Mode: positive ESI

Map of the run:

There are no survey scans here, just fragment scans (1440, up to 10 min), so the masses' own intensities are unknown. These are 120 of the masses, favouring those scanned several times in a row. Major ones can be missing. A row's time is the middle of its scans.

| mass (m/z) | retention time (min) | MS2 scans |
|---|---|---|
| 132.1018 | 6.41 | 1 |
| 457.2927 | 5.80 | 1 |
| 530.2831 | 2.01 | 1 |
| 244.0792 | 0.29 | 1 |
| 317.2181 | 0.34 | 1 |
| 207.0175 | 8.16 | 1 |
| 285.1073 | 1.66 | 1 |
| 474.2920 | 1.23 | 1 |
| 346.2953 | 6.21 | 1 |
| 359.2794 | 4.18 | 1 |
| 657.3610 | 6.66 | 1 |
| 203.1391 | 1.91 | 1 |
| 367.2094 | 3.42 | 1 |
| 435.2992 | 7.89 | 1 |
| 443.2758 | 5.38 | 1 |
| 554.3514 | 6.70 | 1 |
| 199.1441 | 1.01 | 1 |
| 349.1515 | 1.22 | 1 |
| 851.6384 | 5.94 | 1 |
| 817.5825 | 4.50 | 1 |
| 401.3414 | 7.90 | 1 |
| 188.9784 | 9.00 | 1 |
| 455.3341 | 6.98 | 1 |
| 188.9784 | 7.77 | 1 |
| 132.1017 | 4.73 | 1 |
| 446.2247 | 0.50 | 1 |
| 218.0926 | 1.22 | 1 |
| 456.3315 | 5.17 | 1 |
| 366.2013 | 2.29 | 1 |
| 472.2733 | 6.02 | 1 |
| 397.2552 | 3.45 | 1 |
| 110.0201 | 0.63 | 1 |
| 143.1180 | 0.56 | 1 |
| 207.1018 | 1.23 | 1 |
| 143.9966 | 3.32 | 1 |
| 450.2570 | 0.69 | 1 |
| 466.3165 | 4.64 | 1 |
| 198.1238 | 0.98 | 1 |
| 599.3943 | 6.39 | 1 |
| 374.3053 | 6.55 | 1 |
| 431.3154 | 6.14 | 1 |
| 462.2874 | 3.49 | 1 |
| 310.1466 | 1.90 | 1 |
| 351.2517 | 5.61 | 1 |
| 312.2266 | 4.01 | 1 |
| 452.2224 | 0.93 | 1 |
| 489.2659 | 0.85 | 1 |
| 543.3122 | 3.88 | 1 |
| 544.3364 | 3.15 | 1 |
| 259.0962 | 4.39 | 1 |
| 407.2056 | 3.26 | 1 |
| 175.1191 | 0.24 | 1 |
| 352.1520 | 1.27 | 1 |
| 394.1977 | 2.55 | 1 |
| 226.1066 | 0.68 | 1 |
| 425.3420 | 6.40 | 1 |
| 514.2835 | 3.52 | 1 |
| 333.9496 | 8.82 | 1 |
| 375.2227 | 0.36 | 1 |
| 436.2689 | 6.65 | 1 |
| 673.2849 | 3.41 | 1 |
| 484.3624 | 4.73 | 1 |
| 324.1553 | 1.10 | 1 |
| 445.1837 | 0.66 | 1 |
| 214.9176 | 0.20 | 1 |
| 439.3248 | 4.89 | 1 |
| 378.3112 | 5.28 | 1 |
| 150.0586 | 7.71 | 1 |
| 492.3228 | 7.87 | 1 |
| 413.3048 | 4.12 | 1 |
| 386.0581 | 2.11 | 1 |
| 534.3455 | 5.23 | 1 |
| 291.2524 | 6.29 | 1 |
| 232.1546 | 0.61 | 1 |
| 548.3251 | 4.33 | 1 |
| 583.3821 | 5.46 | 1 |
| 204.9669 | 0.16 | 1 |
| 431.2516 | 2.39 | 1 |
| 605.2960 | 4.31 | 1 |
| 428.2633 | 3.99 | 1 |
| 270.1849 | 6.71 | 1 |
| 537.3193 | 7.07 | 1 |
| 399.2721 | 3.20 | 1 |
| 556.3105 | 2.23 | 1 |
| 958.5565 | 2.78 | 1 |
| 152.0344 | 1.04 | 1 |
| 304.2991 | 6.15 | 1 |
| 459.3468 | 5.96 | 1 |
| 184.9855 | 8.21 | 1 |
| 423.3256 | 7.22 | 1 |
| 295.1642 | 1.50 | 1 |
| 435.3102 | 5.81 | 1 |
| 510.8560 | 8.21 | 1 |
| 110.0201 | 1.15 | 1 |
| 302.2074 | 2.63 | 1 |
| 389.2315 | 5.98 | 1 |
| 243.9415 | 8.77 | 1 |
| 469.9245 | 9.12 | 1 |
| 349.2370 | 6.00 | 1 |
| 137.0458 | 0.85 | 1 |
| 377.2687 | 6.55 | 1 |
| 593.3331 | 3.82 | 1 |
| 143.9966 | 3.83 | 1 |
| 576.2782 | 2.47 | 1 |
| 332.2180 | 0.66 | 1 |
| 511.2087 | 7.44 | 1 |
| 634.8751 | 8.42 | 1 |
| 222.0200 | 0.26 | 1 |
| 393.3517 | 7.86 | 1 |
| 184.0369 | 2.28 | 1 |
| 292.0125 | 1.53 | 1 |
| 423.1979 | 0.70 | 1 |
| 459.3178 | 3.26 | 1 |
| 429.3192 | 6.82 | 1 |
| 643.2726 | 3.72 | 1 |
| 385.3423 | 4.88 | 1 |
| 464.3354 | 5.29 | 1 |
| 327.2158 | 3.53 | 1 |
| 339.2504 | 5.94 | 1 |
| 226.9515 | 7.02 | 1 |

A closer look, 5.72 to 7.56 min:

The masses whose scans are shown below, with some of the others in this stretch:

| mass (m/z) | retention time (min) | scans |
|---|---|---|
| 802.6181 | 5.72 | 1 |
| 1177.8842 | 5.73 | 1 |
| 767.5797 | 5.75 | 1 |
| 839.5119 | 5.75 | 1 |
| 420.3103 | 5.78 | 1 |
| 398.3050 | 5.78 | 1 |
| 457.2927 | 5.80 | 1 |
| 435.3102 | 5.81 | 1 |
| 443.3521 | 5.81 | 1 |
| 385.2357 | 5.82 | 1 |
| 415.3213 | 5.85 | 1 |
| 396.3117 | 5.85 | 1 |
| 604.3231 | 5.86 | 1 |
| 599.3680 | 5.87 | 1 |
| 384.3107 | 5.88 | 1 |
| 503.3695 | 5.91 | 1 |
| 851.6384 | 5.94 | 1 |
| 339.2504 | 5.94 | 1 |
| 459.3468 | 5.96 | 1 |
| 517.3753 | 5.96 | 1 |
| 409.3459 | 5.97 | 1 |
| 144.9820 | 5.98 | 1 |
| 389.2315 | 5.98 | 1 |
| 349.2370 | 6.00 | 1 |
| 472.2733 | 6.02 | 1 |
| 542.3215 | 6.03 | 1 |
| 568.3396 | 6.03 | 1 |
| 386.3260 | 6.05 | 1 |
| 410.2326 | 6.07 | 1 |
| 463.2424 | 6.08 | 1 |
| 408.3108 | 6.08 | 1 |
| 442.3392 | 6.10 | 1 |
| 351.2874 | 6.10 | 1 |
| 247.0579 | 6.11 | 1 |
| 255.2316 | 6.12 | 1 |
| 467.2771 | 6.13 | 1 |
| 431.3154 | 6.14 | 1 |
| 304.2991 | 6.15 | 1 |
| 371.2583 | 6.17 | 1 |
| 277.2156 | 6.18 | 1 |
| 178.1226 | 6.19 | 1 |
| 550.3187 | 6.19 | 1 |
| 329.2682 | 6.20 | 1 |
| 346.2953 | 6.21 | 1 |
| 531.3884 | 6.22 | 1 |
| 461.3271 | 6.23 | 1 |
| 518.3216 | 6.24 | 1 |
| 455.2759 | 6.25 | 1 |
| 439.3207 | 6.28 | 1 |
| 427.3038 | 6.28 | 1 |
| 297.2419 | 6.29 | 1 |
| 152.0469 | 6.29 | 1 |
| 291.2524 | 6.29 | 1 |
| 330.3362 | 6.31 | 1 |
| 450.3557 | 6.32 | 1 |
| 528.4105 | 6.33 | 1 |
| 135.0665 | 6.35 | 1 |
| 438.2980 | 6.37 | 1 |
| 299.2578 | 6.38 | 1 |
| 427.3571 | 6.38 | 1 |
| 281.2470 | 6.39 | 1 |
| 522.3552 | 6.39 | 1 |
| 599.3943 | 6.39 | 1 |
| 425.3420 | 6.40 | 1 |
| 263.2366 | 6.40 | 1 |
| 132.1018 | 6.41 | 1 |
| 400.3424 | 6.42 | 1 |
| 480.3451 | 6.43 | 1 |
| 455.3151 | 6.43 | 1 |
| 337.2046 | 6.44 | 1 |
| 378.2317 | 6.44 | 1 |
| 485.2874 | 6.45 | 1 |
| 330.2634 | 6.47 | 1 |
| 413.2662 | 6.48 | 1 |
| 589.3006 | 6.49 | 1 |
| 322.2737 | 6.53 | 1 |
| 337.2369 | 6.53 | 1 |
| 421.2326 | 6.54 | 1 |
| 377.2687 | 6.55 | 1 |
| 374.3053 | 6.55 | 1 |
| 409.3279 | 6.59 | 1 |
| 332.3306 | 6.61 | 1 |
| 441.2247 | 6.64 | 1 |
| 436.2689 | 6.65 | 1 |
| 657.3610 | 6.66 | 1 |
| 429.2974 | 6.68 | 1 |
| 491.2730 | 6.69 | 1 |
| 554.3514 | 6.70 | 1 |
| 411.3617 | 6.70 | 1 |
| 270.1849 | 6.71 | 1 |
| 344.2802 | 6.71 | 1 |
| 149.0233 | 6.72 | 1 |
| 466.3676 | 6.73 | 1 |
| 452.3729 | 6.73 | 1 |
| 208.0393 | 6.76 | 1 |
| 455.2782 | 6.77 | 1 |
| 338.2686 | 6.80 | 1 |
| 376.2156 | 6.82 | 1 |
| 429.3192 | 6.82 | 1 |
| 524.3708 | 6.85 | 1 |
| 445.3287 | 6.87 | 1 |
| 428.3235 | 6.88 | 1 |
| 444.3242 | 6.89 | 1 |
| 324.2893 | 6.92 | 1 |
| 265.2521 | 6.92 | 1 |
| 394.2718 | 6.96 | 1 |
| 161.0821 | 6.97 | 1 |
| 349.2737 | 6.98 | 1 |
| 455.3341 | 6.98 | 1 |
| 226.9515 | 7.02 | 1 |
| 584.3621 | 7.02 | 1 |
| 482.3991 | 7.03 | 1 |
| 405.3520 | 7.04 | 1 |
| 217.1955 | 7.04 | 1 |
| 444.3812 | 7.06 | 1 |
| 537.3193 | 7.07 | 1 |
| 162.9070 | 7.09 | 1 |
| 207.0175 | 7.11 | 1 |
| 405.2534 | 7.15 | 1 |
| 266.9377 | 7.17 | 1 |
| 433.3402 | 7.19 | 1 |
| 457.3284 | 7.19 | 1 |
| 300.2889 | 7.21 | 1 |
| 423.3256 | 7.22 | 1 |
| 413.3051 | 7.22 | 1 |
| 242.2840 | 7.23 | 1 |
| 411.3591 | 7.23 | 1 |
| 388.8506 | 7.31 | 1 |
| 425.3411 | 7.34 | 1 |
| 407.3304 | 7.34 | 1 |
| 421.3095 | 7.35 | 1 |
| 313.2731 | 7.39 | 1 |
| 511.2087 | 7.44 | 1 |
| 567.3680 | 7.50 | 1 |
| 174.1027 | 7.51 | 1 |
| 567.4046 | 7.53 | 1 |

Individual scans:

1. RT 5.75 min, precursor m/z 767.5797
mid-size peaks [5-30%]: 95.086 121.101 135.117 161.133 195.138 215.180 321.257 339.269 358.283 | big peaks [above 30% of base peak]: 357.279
Tentatively CC(CCC(=O)OC1CCC2(C)C(CCC3C2CC(O)C2(C)C(C(C)CCC(=O)O)CCC32)C1)C1CCC2C3CCC4CC(O)CCC4(C)C3CC(O)C12C or a related isomer (C48H78O7, [M+H]+). Estimated probability 0.51. Likely class: Steroids and steroid derivatives.
Assigned peaks: 95.086 = C7H11+ | 121.101 = C9H13+ | 135.117 = C10H15+ | 161.133 = C12H17+ | 195.138 = C12H19O2+ | 215.180 = C16H23+ | 321.257 = C24H33+ | 339.269 = C24H35O+ | 357.279 = C24H37O2+

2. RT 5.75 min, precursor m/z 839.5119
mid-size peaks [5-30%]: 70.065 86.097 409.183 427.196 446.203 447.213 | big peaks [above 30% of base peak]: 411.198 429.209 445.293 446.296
Small ions: 86.097 C5H12N+, 70.065 C4H8N+. Often a marker: 86.097 (leucine or isoleucine immonium); isomers are possible.

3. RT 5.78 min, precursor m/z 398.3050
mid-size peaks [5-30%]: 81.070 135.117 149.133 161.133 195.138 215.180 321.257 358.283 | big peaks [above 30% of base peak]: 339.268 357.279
Ion formula probably C26H40NO2+. Estimated probability 0.65.
Chance of each structure for C26H43NO4 [M+H-2H2O]+: 10% CC(=O)NC1CC2CC(O)CCC2(C)C2CCC3(C)C(C(C)CCC(=O)O)CCC3C12 | 7% CC(=O)NC1CCC2(C)C(C1)CC(O)C1C2CCC2(C)C(C(C)CCC(=O)O)CCC12 (in silico) | 83% something else
Assigned peaks: 81.070 = C6H9+ | 135.117 = C10H15+ | 149.133 = C11H17+ | 161.133 = C12H17+ | 195.138 = C12H19O2+ | 215.180 = C16H23+ | 321.257 = C24H33+ (C2H7NO2 lost) | 339.268 = C24H35O+ (C2H5NO lost) | 357.279 = C24H37O2+ (C2H3N lost)

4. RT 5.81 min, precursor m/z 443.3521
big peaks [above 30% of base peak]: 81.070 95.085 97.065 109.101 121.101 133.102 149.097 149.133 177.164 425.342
Neutral losses: H2O to 425.342. Small ions: 149.133 C11H17+, 149.097 C10H13O+, 133.102 C10H13+, 121.101 C9H13+, 109.101 C8H13+, 95.085 C7H11+, 81.070 C6H9+.

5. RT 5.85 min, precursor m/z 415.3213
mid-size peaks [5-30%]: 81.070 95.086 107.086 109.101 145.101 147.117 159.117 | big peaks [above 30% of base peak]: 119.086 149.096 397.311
Ion formula C27H43O3+; adduct and structure open. Estimated probability 1.00. Likely class: Steroids and steroid derivatives.
Assigned peaks: 81.070 = C6H9+ | 95.086 = C7H11+ | 107.086 = C8H11+ | 109.101 = C8H13+ | 119.086 = C9H11+ | 145.101 = C11H13+ | 147.117 = C11H15+ | 149.096 = C10H13O+ | 159.117 = C12H15+ | 397.311 = C27H41O2+ (H2O lost)

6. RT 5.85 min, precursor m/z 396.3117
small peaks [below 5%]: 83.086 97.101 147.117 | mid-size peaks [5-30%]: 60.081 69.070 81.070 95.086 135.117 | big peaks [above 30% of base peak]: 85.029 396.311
Ion formula C23H42NO4+; adduct and structure open. Estimated probability 1.00. Likely class: Fatty Acyls.
Assigned peaks: 60.081 = C3H10N+ | 69.070 = C5H9+ | 81.070 = C6H9+ | 83.086 = C6H11+ | 85.029 = C4H5O2+ | 95.086 = C7H11+ | 97.101 = C7H13+ | 135.117 = C10H15+ | 147.117 = C11H15+ | 396.311 = C23H42NO4+ precursor

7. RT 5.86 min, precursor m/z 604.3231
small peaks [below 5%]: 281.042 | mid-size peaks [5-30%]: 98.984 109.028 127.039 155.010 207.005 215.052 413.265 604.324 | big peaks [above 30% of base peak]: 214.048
Likely formula C34H47NO7 ([M+Na]+, ion C34H47NNaO7+). This scan alone may not settle the call. Estimated probability 0.77.
Chance of each structure for C34H47NO7 [M+Na]+: 14% CC(CCC(=O)O)C1CCC2C3C(O)CC4CC(OC(=O)CC5C(=O)Nc6ccccc65)CCC4(C)C3CC(O)C12C (in silico) | 86% something else
Assigned peaks: 109.028 = C6H5O2+ | 127.039 = C6H7O3+ | 214.048 = C10H9NNaO3+ | 281.042 = C14H10NaO5+ | 413.265 = C24H38NaO4+ | 604.324 = C34H47NNaO7+ precursor

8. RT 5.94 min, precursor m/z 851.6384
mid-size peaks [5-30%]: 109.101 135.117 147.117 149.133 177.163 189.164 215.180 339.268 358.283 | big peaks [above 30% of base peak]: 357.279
Small ions: 149.133 C11H17+, 147.117 C11H15+, 135.117 C10H15+, 109.101 C8H13+.

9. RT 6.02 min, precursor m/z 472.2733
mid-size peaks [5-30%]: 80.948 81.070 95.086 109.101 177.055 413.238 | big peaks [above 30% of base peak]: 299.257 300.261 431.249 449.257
Small ions: 109.101 C8H13+, 95.086 C7H11+, 81.070 C6H9+.

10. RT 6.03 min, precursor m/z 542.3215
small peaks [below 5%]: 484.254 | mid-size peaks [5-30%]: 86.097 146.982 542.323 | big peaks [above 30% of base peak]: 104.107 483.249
Likely formula C26H50NO7P ([M+Na]+, ion C26H50NNaO7P+). Estimated probability 0.99. Likely class: Glycerophospholipids.
Assigned peaks: 86.097 = C5H12N+ | 104.107 = C5H14NO+ | 146.982 = C2H5NaO4P+ | 483.249 = C23H41NaO7P+ (C3H9N lost) | 542.323 = C26H50NNaO7P+ precursor

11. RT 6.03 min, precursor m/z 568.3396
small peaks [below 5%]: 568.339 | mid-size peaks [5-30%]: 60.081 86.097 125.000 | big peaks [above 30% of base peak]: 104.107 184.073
[M+H]+ of LPC 22:6, C30H50NO7P (rule-based lipid annotation). The chain is known only by its carbons and double bonds.
Assigned peaks: 60.081 = C3H10N+ | 86.097 = C5H12N+ | 104.107 = C5H14NO+ | 125.000 = C2H6O4P+ | 184.073 = C5H15NO4P+ | 568.339 = C30H51NO7P+ precursor

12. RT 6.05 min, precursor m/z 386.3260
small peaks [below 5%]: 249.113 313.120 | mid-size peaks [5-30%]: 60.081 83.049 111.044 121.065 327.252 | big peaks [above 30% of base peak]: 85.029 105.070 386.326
acylcarnitine; CAR 15:0; C22H43NO4; [M+H]+. The spectrum gives chain length, not branching or attachment site.
Assigned peaks: 60.081 = C3H10N+ | 83.049 = C5H7O+ | 85.029 = C4H5O2+ | 105.070 = C8H9+ | 111.044 = C6H7O2+ | 121.065 = C8H9O+ | 327.252 = C19H35O4+ (C3H9N lost) | 386.326 = C22H44NO4+ precursor

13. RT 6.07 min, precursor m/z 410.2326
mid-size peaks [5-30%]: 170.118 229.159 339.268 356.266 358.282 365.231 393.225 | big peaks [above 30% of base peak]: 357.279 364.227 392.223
Ion formula probably C25H32NO4+. Estimated probability 0.87.
Assigned peaks: 170.118 = C9H16NO2+ | 229.159 = C16H21O+ | 364.227 = C24H30NO2+ (CH2O2 lost) | 392.223 = C25H30NO3+ (H2O lost)

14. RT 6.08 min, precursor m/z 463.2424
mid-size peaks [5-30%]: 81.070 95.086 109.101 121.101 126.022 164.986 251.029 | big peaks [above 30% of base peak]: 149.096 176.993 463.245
Probably LPG O-14:1, C20H41O8P, as [M+Na]+. Estimated probability 0.75.
Assigned peaks: 81.070 = C6H9+ | 95.086 = C7H11+ | 109.101 = C8H13+ | 121.101 = C9H13+ | 149.096 = C10H13O+ | 176.993 = C3H7NaO5P+ | 251.029 = C6H13NaO7P+ | 463.245 = C20H41NaO8P+ precursor

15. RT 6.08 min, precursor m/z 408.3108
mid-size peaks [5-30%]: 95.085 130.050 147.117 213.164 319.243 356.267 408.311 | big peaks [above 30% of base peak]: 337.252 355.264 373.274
Tentatively 7alpha-hydroxy-3-oxo-5beta-cholan-24-oate, CC(CCC(=O)O)C1CCC2C3C(O)CC4CC(=O)CCC4(C)C3CCC12C or a related isomer (C24H38O4, [M+NH4]+). Estimated probability 0.67. Likely class: Steroids and steroid derivatives.
Assigned peaks: 95.085 = C7H11+ | 147.117 = C11H15+ | 213.164 = C16H21+ | 319.243 = C24H31+ | 337.252 = C24H33O+ | 355.264 = C24H35O2+ (2 H2O + NH3 lost) | 373.274 = C24H37O3+ (H2O + NH3 lost) | 408.311 = C24H42NO4+ precursor

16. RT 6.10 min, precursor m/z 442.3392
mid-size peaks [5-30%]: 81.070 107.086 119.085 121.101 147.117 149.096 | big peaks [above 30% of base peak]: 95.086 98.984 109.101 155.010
Ion formula C29H45O3+; adduct and structure open. The selected precursor is its M+1 isotope peak. Estimated probability 0.98.

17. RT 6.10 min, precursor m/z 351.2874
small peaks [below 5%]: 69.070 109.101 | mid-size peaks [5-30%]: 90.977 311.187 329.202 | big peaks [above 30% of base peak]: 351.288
Small ions: 109.101 C8H13+, 69.070 C5H9+.

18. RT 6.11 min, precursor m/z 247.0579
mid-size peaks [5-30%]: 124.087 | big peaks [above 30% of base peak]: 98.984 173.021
Likely glycero-3-phospho-(1'-glycerol), O=P(O)(OCC(O)CO)OCC(O)CO (C6H15O8P, [M+H]+). Estimated probability 0.71.
Chance of each structure for C6H15O8P [M+H]+: 71% glycero-3-phospho-(1'-glycerol), O=P(O)(OCC(O)CO)OCC(O)CO | 4% O=P(O)(OCC(O)CO)OC(CO)CO | 25% something else
Assigned peaks: 98.984 = H4O4P+ | 173.021 = C3H10O6P+ (C3H6O2 lost)

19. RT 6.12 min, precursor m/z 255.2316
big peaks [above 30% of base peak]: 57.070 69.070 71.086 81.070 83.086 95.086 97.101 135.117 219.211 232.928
Ion formula C16H31O2+; adduct and structure open. Estimated probability 1.00. Likely class: Fatty Acyls.
Assigned peaks: 57.070 = C4H9+ | 69.070 = C5H9+ | 71.086 = C5H11+ | 81.070 = C6H9+ | 83.086 = C6H11+ | 95.086 = C7H11+ | 97.101 = C7H13+ | 135.117 = C10H15+ | 219.211 = C16H27+ (2 H2O lost)

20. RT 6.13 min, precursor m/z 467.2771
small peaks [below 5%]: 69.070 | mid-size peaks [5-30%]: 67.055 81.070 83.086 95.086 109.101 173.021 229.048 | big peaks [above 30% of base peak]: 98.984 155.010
Ion formula C22H44O8P+; adduct and structure open. Estimated probability 0.99. Likely class: Glycerophospholipids.
Assigned peaks: 67.055 = C5H7+ | 69.070 = C5H9+ | 81.070 = C6H9+ | 83.086 = C6H11+ | 95.086 = C7H11+ | 98.984 = H4O4P+ | 109.101 = C8H13+ | 155.010 = C3H8O5P+ | 173.021 = C3H10O6P+ | 229.048 = C6H14O7P+

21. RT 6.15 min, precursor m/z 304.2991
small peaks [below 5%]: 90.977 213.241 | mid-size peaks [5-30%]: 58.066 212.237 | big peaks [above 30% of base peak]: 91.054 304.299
[M]+ of C21H38N: Benzododecinium, CCCCCCCCCCCC[N+](C)(C)Cc1ccccc1, or an isomer much like it. Estimated probability 0.96. Likely class: Benzene and substituted derivatives.
Assigned peaks: 58.066 = C3H8N+ | 91.054 = C7H7+ | 212.237 = C14H30N+ (C7H8 lost) | 304.299 = C21H38N+ precursor

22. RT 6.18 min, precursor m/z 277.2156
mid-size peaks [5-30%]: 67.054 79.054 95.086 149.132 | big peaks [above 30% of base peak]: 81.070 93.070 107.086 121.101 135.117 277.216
Ion formula C18H29O2+; adduct and structure open. Estimated probability 1.00. Likely class: Fatty Acyls.
Assigned peaks: 67.054 = C5H7+ | 79.054 = C6H7+ | 81.070 = C6H9+ | 93.070 = C7H9+ | 95.086 = C7H11+ | 107.086 = C8H11+ | 121.101 = C9H13+ | 135.117 = C10H15+ | 149.132 = C11H17+ | 277.216 = C18H29O2+ precursor

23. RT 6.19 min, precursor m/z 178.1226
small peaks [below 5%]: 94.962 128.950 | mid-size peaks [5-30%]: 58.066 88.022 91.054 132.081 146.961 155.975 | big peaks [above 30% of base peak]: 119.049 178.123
Ion formula C11H16NO+; adduct and structure open. Estimated probability 1.00.
Chance of each structure for C11H16NO [M]+: 34% (3-formylphenyl)methyl-trimethylazanium, C[N+](C)(C)Cc1cccc(C=O)c1 | 27% (2-formylphenyl)methyl-trimethylazanium, C[N+](C)(C)Cc1ccccc1C=O | 16% trimethyl(phenacyl)azanium, C[N+](C)(C)CC(=O)c1ccccc1 | 4% (4-formylphenyl)methyl-trimethylazanium, C[N+](C)(C)Cc1ccc(C=O)cc1 | 19% something else
Assigned peaks: 58.066 = C3H8N+ | 91.054 = C7H7+ (C4H9NO lost) | 119.049 = C8H7O+ (C3H9N lost) | 132.081 = C9H10N+ (C2H6O lost) | 178.123 = C11H16NO+ precursor

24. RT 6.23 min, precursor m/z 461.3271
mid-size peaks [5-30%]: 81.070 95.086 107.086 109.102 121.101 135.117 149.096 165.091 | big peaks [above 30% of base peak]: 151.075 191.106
Likely formula C28H44O5 ([M+H]+, ion C28H45O5+). Estimated probability 0.78. Likely class: Prenol lipids.
Assigned peaks: 81.070 = C6H9+ | 95.086 = C7H11+ | 107.086 = C8H11+ | 109.102 = C8H13+ | 121.101 = C9H13+ | 135.117 = C10H15+ | 149.096 = C10H13O+ | 151.075 = C9H11O2+ | 165.091 = C10H13O2+ | 191.106 = C12H15O2+

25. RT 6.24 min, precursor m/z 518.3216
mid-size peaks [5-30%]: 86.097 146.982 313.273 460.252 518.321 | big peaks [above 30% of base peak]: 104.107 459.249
C24H50NO7P, seen as [M+Na]+: LPC 16:0. Compound class: lysophosphatidylcholine.
Assigned peaks: 86.097 = C5H12N+ | 104.107 = C5H14NO+ | 146.982 = C2H5NaO4P+ | 313.273 = C19H37O3+ | 459.249 = C21H41NaO7P+ (C3H9N lost) | 518.321 = C24H50NNaO7P+ precursor

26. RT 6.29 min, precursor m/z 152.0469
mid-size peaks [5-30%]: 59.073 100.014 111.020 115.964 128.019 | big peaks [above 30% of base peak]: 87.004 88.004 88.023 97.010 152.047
Unassigned.

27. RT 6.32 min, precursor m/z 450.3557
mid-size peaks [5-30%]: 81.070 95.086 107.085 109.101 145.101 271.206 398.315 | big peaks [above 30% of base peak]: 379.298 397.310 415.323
Likely formula C27H44O4 ([M+NH4]+, ion C27H48NO4+). Estimated probability 0.87. Likely class: Steroids and steroid derivatives.
Chance of each structure for C27H44O4 [M+NH4]+: 17% 3beta,7alpha-Dihydroxy-5-cholestenoate, CC(CCCC(C)C1CCC2C3C(O)C=C4CC(O)CCC4(C)C3CCC12C)C(=O)O | 3% CC(CCCC(C)C1CCC2C3=CCC4CC(O)CCC4(C)C3CC(O)C21C)C(=O)O (in silico) | 80% something else
Assigned peaks: 81.070 = C6H9+ | 95.086 = C7H11+ | 107.085 = C8H11+ | 109.101 = C8H13+ | 145.101 = C11H13+ | 379.298 = C27H39O+ | 397.310 = C27H41O2+ (2 H2O + NH3 lost) | 415.323 = C27H43O3+ (H2O + NH3 lost)

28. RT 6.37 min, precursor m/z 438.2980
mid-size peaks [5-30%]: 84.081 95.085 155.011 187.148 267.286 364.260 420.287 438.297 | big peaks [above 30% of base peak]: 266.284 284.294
[M+H]+ of C21H44NO6P. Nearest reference: LPE O-16:1; the fit is partial. Compound class: ether lysophosphatidylethanolamine.
Assigned peaks: 84.081 = C5H10N+ | 95.085 = C7H11+ | 155.011 = C3H8O5P+ | 266.284 = C18H36N+ | 284.294 = C18H38NO+ | 364.260 = C18H39NO4P+ (C3H6O2 lost) | 420.287 = C21H43NO5P+ (H2O lost) | 438.297 = C21H45NO6P+ precursor

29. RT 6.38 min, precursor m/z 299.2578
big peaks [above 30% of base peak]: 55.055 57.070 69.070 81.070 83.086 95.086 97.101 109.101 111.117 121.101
Ion formula C18H35O3+; adduct and structure open. Estimated probability 1.00.
Assigned peaks: 55.055 = C4H7+ | 57.070 = C4H9+ | 69.070 = C5H9+ | 81.070 = C6H9+ | 83.086 = C6H11+ | 95.086 = C7H11+ | 97.101 = C7H13+ | 109.101 = C8H13+ | 111.117 = C8H15+ | 121.101 = C9H13+

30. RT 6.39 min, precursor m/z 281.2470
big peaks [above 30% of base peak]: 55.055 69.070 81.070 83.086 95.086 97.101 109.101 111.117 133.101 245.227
Ion formula C18H33O2+; adduct and structure open. Estimated probability 1.00. Likely class: Fatty Acyls.
Assigned peaks: 55.055 = C4H7+ | 69.070 = C5H9+ | 81.070 = C6H9+ | 83.086 = C6H11+ | 95.086 = C7H11+ | 97.101 = C7H13+ | 109.101 = C8H13+ | 111.117 = C8H15+ | 133.101 = C10H13+ | 245.227 = C18H29+ (2 H2O lost)

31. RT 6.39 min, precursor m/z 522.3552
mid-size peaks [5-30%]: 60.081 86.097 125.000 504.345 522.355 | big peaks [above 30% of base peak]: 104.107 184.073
lysophosphatidylcholine; LPC 18:1; C26H52NO7P; [M+H]+. Double-bond position and branching are not determined.
Assigned peaks: 60.081 = C3H10N+ | 86.097 = C5H12N+ | 104.107 = C5H14NO+ | 125.000 = C2H6O4P+ | 184.073 = C5H15NO4P+ | 504.345 = C26H51NO6P+ (H2O lost) | 522.355 = C26H53NO7P+ precursor

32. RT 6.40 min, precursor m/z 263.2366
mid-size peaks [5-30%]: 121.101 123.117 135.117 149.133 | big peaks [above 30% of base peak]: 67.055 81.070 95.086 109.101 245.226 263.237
Ion formula C18H31O+; adduct and structure open. Estimated probability 1.00. Likely class: Fatty Acyls.
Assigned peaks: 67.055 = C5H7+ | 81.070 = C6H9+ | 95.086 = C7H11+ | 109.101 = C8H13+ | 121.101 = C9H13+ | 123.117 = C9H15+ | 135.117 = C10H15+ | 149.133 = C11H17+ | 245.226 = C18H29+ (H2O lost) | 263.237 = C18H31O+ precursor

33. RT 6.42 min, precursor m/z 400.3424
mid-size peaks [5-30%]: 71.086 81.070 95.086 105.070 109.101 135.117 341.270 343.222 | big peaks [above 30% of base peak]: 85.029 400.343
acylcarnitine; CAR 16:0; C23H45NO4; [M+H]+. Branching and the place of the chain on the backbone are not determined.
Assigned peaks: 71.086 = C5H11+ | 81.070 = C6H9+ | 85.029 = C4H5O2+ | 95.086 = C7H11+ | 105.070 = C8H9+ | 109.101 = C8H13+ | 135.117 = C10H15+ | 341.270 = C20H37O4+ (C3H9N lost) | 400.343 = C23H46NO4+ precursor

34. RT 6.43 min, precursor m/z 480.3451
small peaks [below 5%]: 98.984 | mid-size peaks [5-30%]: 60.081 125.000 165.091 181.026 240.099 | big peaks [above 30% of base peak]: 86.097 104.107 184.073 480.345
Ion formula C24H51NO6P+; adduct and structure open. Estimated probability 1.00. Likely class: Glycerophospholipids.
Assigned peaks: 60.081 = C3H10N+ | 86.097 = C5H12N+ | 98.984 = H4O4P+ | 104.107 = C5H14NO+ | 125.000 = C2H6O4P+ | 165.091 = C10H13O2+ | 181.026 = C5H10O5P+ | 184.073 = C5H15NO4P+ | 240.099 = C8H19NO5P+ | 480.345 = C24H51NO6P+ precursor

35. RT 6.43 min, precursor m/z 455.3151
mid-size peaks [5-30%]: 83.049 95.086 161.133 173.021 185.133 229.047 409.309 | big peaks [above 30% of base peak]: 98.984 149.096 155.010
Ion formula probably C29H43O4+. Much of the strong signal is not assigned to this ion.

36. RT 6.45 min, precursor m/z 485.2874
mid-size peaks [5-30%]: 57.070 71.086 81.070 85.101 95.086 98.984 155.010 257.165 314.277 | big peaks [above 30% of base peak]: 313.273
C22H45O9P, [M+H]+: LPG 16:0 or an isomer (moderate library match). (lysophosphatidylglycerol).
Assigned peaks: 155.010 = C3H8O5P+ | 313.273 = C19H37O3+

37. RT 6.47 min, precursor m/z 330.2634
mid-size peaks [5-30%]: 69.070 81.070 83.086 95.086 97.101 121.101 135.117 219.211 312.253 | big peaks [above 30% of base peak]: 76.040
Neutral formula C18H35NO4 ([M+H]+); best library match 3-hydroxyhexadecanoyl glycine, SMILES CCCCCCCCCCCCCC(O)CC(=O)NCC(=O)O. Branching and double-bond position are not determined by this spectrum. Compound class: Organic acids and derivatives / Carboxylic acids and derivatives.
Assigned peaks: 69.070 = C5H9+ | 76.040 = C2H6NO2+ | 81.070 = C6H9+ | 83.086 = C6H11+ | 95.086 = C7H11+ | 97.101 = C7H13+ | 121.101 = C9H13+ | 135.117 = C10H15+ | 219.211 = C16H27+ | 312.253 = C18H34NO3+ (H2O lost)

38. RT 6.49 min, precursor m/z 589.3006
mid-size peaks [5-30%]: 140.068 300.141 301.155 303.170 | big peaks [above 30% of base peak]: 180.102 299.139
Likely formula C33H40N4O6 ([M+H]+, ion C33H41N4O6+). Estimated probability 0.97. Likely class: Tetrapyrroles and derivatives.
Assigned peaks: 180.102 = C10H14NO2+ | 299.139 = C17H19N2O3+ | 301.155 = C17H21N2O3+ | 303.170 = C17H23N2O3+

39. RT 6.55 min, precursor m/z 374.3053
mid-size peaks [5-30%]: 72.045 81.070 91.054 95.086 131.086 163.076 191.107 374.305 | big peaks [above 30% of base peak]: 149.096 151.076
Ion formula probably C24H40NO2+. Estimated probability 0.81.
Assigned peaks: 72.045 = C3H6NO+ | 81.070 = C6H9+ | 91.054 = C7H7+ | 95.086 = C7H11+ | 131.086 = C10H11+ | 149.096 = C10H13O+ | 151.076 = C9H11O2+ | 163.076 = C10H11O2+ | 191.107 = C12H15O2+ | 374.305 = C24H40NO2+ precursor

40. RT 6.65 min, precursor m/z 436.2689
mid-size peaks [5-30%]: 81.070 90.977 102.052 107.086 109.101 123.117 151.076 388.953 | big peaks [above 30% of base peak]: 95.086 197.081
Ion formula probably C24H38NO6+. Estimated probability 0.60.
Assigned peaks: 81.070 = C6H9+ | 95.086 = C7H11+ | 107.086 = C8H11+ | 109.101 = C8H13+ | 123.117 = C9H15+ | 151.076 = C9H11O2+ | 197.081 = C10H13O4+

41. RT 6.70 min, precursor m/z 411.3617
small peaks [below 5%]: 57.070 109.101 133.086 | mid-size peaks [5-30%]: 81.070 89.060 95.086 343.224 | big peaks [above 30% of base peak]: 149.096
Likely formula C29H46O ([M+H]+, ion C29H47O+). Estimated probability 0.79. Likely class: Prenol lipids.
Chance of each structure for C29H46O [M+H]+: 13% CC(C)=CCCC(C)CCCC(C)=CCCC1(C)CCc2cc(C)c(C)c(C)c2O1 | 7% CC(C)=CCCC(C)=CCCC(C)CCCC1(C)CCc2c(C)cc(C)c(C)c2O1 (in silico) | 80% something else
Assigned peaks: 57.070 = C4H9+ | 81.070 = C6H9+ | 95.086 = C7H11+ | 109.101 = C8H13+ | 149.096 = C10H13O+

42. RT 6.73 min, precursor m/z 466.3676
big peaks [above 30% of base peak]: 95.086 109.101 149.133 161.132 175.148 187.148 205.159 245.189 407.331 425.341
Ion formula probably C31H48NO2+. Another ion of the same compound would help confirm this. Estimated probability 0.78.
Assigned peaks: 95.086 = C7H11+ | 109.101 = C8H13+ | 149.133 = C11H17+ | 161.132 = C12H17+ | 175.148 = C13H19+ | 187.148 = C14H19+ | 205.159 = C14H21O+ | 407.331 = C29H43O+ (C2H5NO lost) | 425.341 = C29H45O2+ (C2H3N lost)

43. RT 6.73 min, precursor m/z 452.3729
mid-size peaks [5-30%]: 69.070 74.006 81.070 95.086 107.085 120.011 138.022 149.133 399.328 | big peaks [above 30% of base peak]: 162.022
Ion formula probably C27H50NO4+. Another ion of the same compound would help confirm this. Much of the strong signal is not assigned to this ion.

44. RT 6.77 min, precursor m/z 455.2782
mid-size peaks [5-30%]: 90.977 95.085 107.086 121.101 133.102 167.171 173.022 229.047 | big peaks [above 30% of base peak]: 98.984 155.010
Tentatively the lipid LPG O-15:1 (C21H43O8P, [M+H]+). Estimated probability 0.50.
Assigned peaks: 95.085 = C7H11+ | 98.984 = H4O4P+ | 107.086 = C8H11+ | 121.101 = C9H13+ | 133.102 = C10H13+ | 155.010 = C3H8O5P+ | 173.022 = C3H10O6P+ | 229.047 = C6H14O7P+

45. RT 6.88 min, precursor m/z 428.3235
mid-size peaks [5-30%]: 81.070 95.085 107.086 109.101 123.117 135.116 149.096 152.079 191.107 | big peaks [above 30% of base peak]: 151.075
Ion formula C28H43O3+; adduct and structure open. Estimated probability 0.97. Likely class: Prenol lipids. The selected precursor is its M+1 isotope peak.

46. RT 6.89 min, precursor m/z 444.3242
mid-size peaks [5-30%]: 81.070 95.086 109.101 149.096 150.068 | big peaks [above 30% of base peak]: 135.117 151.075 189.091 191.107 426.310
Small ions: 149.096 C10H13O+, 135.117 C10H15+, 109.101 C8H13+, 95.086 C7H11+, 81.070 C6H9+. Ranked ion formulas (unconfirmed): C26H42N3O3+, score 0.10.

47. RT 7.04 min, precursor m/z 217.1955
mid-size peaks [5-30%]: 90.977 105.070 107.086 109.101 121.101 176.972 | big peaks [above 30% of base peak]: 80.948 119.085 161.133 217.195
Ion formula C16H25+; adduct and structure open. Estimated probability 1.00.
Assigned peaks: 105.070 = C8H9+ | 107.086 = C8H11+ | 109.101 = C8H13+ | 119.085 = C9H11+ (C7H14 lost) | 121.101 = C9H13+ (C7H12 lost) | 161.133 = C12H17+ (C4H8 lost) | 217.195 = C16H25+ precursor

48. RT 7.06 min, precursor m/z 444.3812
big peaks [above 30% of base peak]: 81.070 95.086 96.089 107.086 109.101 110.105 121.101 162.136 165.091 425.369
Small ions: 121.101 C9H13+, 109.101 C8H13+, 107.086 C8H11+, 95.086 C7H11+, 81.070 C6H9+.

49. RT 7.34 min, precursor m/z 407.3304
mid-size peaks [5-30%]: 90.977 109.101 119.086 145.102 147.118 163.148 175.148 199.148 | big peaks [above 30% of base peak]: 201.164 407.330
Ion formula probably C29H43O+. Estimated probability 0.74.
Assigned peaks: 109.101 = C8H13+ | 119.086 = C9H11+ | 145.102 = C11H13+ | 147.118 = C11H15+ | 163.148 = C12H19+ | 175.148 = C13H19+ | 199.148 = C15H19+ | 201.164 = C15H21+ | 407.330 = C29H43O+ precursor

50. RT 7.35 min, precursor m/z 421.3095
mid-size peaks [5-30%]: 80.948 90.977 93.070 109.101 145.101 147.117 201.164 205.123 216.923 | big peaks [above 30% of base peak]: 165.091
Ion formula probably C29H41O2+. Estimated probability 0.65.
Chance of each structure for C29H40O2 [M+H]+: 14% CC(C)=CCCC(C)=CC=CC(C)=CC=CC1(C)CCc2c(C)c(O)c(C)c(C)c2O1 | 86% something else
Assigned peaks: 93.070 = C7H9+ | 109.101 = C8H13+ | 145.101 = C11H13+ | 147.117 = C11H15+ | 165.091 = C10H13O2+ | 201.164 = C15H21+ | 205.123 = C13H17O2+

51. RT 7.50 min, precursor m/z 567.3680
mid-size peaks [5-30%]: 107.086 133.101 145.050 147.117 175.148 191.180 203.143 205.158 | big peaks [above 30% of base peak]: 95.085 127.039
Ranked ion formulas (unconfirmed): C35H51O6+, score 0.80. Assuming C35H51O6+: assigned ions: 205.158 C14H21O+, 203.143 C14H19O+, 191.180 C14H23+, 175.148 C13H19+, 147.117 C11H15+, 145.050 C6H9O4+, 133.101 C10H13+, 127.039 C6H7O3+, 107.086 C8H11+, 95.085 C7H11+.

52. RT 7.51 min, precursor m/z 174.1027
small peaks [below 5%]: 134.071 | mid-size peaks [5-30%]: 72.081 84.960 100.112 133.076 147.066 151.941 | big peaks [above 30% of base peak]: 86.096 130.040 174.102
Ion formula C10H12N3+; adduct and structure open. This scan alone may not settle the call.

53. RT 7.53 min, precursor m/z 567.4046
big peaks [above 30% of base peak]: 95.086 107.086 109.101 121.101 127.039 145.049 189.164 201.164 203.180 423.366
Ion formula probably C36H55O5+. Estimated probability 0.84. Likely class: Prenol lipids.
Assigned peaks: 95.086 = C7H11+ | 107.086 = C8H11+ | 109.101 = C8H13+ | 121.101 = C9H13+ | 127.039 = C6H7O3+ | 145.049 = C6H9O4+ | 189.164 = C14H21+ | 201.164 = C15H21+ | 203.180 = C15H23+

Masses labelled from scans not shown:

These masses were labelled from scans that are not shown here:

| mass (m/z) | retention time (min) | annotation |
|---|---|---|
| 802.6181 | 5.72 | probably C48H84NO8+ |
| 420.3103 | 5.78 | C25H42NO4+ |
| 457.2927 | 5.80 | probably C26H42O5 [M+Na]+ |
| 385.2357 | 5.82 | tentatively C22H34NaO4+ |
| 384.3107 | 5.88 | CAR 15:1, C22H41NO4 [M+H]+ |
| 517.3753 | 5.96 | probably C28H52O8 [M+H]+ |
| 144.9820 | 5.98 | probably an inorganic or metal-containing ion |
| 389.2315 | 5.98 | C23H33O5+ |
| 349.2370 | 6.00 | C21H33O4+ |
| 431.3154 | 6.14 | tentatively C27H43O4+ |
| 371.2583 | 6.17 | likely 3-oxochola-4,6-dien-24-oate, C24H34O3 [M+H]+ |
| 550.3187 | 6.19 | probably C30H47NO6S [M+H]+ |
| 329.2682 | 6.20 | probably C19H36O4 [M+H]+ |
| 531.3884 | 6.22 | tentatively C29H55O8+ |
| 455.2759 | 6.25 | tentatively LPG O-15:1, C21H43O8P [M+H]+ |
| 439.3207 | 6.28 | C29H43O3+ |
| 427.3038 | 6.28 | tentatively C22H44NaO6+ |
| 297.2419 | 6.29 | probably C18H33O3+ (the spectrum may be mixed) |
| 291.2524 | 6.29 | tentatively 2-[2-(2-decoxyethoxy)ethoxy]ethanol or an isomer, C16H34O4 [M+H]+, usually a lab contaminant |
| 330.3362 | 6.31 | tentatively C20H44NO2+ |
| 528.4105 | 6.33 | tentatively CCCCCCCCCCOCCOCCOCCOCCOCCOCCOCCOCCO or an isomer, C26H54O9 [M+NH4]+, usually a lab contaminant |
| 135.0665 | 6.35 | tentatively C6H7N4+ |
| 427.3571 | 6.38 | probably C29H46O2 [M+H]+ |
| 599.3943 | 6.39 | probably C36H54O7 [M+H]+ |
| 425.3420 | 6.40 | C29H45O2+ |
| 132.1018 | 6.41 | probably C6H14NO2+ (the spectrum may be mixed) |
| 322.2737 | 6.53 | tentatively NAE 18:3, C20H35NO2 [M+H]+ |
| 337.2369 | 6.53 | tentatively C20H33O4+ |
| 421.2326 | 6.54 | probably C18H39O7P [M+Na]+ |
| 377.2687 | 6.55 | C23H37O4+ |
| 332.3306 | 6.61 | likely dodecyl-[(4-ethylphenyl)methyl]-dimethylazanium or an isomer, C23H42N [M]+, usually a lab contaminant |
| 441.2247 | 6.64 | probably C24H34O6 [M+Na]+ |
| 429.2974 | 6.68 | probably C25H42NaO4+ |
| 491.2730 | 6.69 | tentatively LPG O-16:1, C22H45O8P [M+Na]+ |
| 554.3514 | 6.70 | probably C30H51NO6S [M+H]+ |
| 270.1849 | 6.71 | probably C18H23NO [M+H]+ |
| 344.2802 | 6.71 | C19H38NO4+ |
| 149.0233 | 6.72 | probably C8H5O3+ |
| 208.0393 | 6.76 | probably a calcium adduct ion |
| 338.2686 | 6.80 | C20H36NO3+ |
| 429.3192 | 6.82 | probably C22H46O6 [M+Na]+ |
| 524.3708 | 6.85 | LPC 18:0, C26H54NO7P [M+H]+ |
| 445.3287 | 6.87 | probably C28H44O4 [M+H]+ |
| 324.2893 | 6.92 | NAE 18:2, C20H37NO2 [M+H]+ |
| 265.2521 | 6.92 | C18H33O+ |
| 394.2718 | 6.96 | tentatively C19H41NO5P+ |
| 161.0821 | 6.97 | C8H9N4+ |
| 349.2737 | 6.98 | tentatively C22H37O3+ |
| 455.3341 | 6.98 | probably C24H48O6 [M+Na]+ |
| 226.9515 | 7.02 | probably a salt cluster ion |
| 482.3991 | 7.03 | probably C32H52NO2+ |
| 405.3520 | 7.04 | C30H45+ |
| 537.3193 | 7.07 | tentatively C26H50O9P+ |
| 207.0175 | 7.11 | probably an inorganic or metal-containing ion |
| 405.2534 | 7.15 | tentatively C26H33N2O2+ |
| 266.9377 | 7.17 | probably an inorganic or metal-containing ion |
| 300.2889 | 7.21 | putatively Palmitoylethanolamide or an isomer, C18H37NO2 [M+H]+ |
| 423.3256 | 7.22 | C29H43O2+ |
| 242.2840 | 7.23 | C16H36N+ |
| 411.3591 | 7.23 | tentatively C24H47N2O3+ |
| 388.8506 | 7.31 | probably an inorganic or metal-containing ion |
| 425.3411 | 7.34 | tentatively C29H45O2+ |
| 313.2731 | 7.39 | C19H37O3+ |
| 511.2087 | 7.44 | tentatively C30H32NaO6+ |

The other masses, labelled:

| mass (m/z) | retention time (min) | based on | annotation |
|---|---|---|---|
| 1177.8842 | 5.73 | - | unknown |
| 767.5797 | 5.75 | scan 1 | tentatively CC(CCC(=O)OC1CCC2(C)C(CCC3C2CC(O)C2(C)C(C(C)CCC(=O)O)CCC32)C1)C1CCC2C3CCC4CC(O)CCC4(C)C3CC(O)C12C or an isomer, C48H78O7 [M+H]+ |
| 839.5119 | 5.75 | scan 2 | unknown |
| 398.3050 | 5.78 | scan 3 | tentatively C26H40NO2+ |
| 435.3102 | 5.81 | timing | probably [M+H]+ of the molecule that gives 457.2927 (C26H42O5) |
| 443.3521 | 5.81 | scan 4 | unknown |
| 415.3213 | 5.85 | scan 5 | C27H43O3+ |
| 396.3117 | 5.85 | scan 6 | C23H42NO4+ |
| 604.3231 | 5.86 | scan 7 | probably C34H47NO7 [M+Na]+ |
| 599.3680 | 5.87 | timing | probably [M+NH4]+ of the molecule that gives 604.3231 (C34H47NO7) |
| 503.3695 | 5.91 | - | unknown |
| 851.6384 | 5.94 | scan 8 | unknown |
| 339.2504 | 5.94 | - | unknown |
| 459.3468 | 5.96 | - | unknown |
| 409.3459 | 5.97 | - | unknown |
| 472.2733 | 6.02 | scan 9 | unknown |
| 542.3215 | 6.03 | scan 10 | probably C26H50NO7P [M+Na]+ |
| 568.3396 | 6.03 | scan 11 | LPC 22:6, C30H50NO7P [M+H]+ |
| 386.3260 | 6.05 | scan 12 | CAR 15:0, C22H43NO4 [M+H]+ |
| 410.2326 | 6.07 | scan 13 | tentatively C25H32NO4+ |
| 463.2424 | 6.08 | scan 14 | likely LPG O-14:1, C20H41O8P [M+Na]+ |
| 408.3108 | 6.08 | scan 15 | tentatively 7alpha-hydroxy-3-oxo-5beta-cholan-24-oate or an isomer, C24H38O4 [M+NH4]+ |
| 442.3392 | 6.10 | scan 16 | perhaps an isotope peak of C29H45O3+ |
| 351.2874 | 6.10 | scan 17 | unknown |
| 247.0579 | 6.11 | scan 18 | likely glycero-3-phospho-(1'-glycerol), C6H15O8P [M+H]+ |
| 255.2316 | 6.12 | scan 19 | C16H31O2+ |
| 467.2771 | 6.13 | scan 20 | C22H44O8P+ |
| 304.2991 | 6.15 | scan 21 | Benzododecinium or an isomer, C21H38N [M]+, usually a lab contaminant |
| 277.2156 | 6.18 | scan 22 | C18H29O2+ |
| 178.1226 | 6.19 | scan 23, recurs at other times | C11H16NO+ (perhaps background, or a peak's tail) |
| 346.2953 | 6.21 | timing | probably [M+NH4]+ of the molecule that gives 329.2682 (C19H36O4) |
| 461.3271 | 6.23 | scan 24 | probably C28H44O5 [M+H]+ |
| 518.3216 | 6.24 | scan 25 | putatively LPC 16:0, C24H50NO7P [M+Na]+ |
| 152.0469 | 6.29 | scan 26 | unknown |
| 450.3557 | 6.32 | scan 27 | probably C27H44O4 [M+NH4]+ |
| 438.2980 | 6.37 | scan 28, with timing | tentatively LPE O-16:1 or an isomer, C21H44NO6P [M+H]+, though it may just be [M+K]+ of the molecule that gives 400.3424 (CAR 16:0) |
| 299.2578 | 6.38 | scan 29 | C18H35O3+ |
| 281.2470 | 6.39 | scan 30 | C18H33O2+ |
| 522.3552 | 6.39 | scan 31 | LPC 18:1, C26H52NO7P [M+H]+ |
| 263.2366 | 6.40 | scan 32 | C18H31O+ |
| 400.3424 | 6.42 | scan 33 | CAR 16:0, C23H45NO4 [M+H]+ |
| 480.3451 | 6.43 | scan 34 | C24H51NO6P+ |
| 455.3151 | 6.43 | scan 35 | tentatively C29H43O4+ (the spectrum may be mixed) |
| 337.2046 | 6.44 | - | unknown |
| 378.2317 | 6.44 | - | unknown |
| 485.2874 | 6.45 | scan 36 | tentatively LPG 16:0 or an isomer, C22H45O9P [M+H]+ |
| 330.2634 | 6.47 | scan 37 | putatively 3-hydroxyhexadecanoyl glycine or an isomer, C18H35NO4 [M+H]+ |
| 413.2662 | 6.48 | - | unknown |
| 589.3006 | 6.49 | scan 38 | probably C33H40N4O6 [M+H]+ |
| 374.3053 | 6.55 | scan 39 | tentatively C24H40NO2+ |
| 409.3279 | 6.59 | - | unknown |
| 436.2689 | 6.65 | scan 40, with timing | probably [M+NH4]+ of the molecule that gives 441.2247 (C24H34O6) |
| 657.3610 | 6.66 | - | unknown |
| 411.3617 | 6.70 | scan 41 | probably C29H46O [M+H]+ |
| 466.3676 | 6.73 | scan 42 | tentatively C31H48NO2+ |
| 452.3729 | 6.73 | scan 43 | tentatively C27H50NO4+ (the spectrum may be mixed) |
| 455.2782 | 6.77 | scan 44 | tentatively LPG O-15:1, C21H43O8P [M+H]+ |
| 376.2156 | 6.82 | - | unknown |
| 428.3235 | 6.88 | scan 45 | perhaps an isotope peak of C28H43O3+ |
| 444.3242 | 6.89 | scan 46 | unknown |
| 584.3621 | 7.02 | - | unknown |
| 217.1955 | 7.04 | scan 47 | C16H25+ |
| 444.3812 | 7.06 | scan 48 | unknown |
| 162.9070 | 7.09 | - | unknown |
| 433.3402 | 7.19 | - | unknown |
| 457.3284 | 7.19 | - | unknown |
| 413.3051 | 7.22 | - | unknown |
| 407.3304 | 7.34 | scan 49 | tentatively C29H43O+ |
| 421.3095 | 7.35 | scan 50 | tentatively C29H41O2+ |
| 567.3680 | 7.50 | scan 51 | unknown |
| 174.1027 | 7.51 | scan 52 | probably C10H12N3+ |
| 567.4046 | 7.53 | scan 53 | tentatively C36H55O5+ |

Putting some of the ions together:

- At 5.80 min, 2 masses probably come from one molecule, C26H42O5: 457.2927 [M+Na]+ and 435.3102 [M+H]+.
- At 5.86 min, 2 masses probably come from one molecule, C34H47NO7: 604.3231 [M+Na]+ and 599.3680 [M+NH4]+.
- At 6.20 min, 2 masses probably come from one molecule, C19H36O4: 329.2682 [M+H]+ and 346.2953 [M+NH4]+.
- At 6.64 min, 2 masses probably come from one molecule, C24H34O6: 441.2247 [M+Na]+ and 436.2689 [M+NH4]+.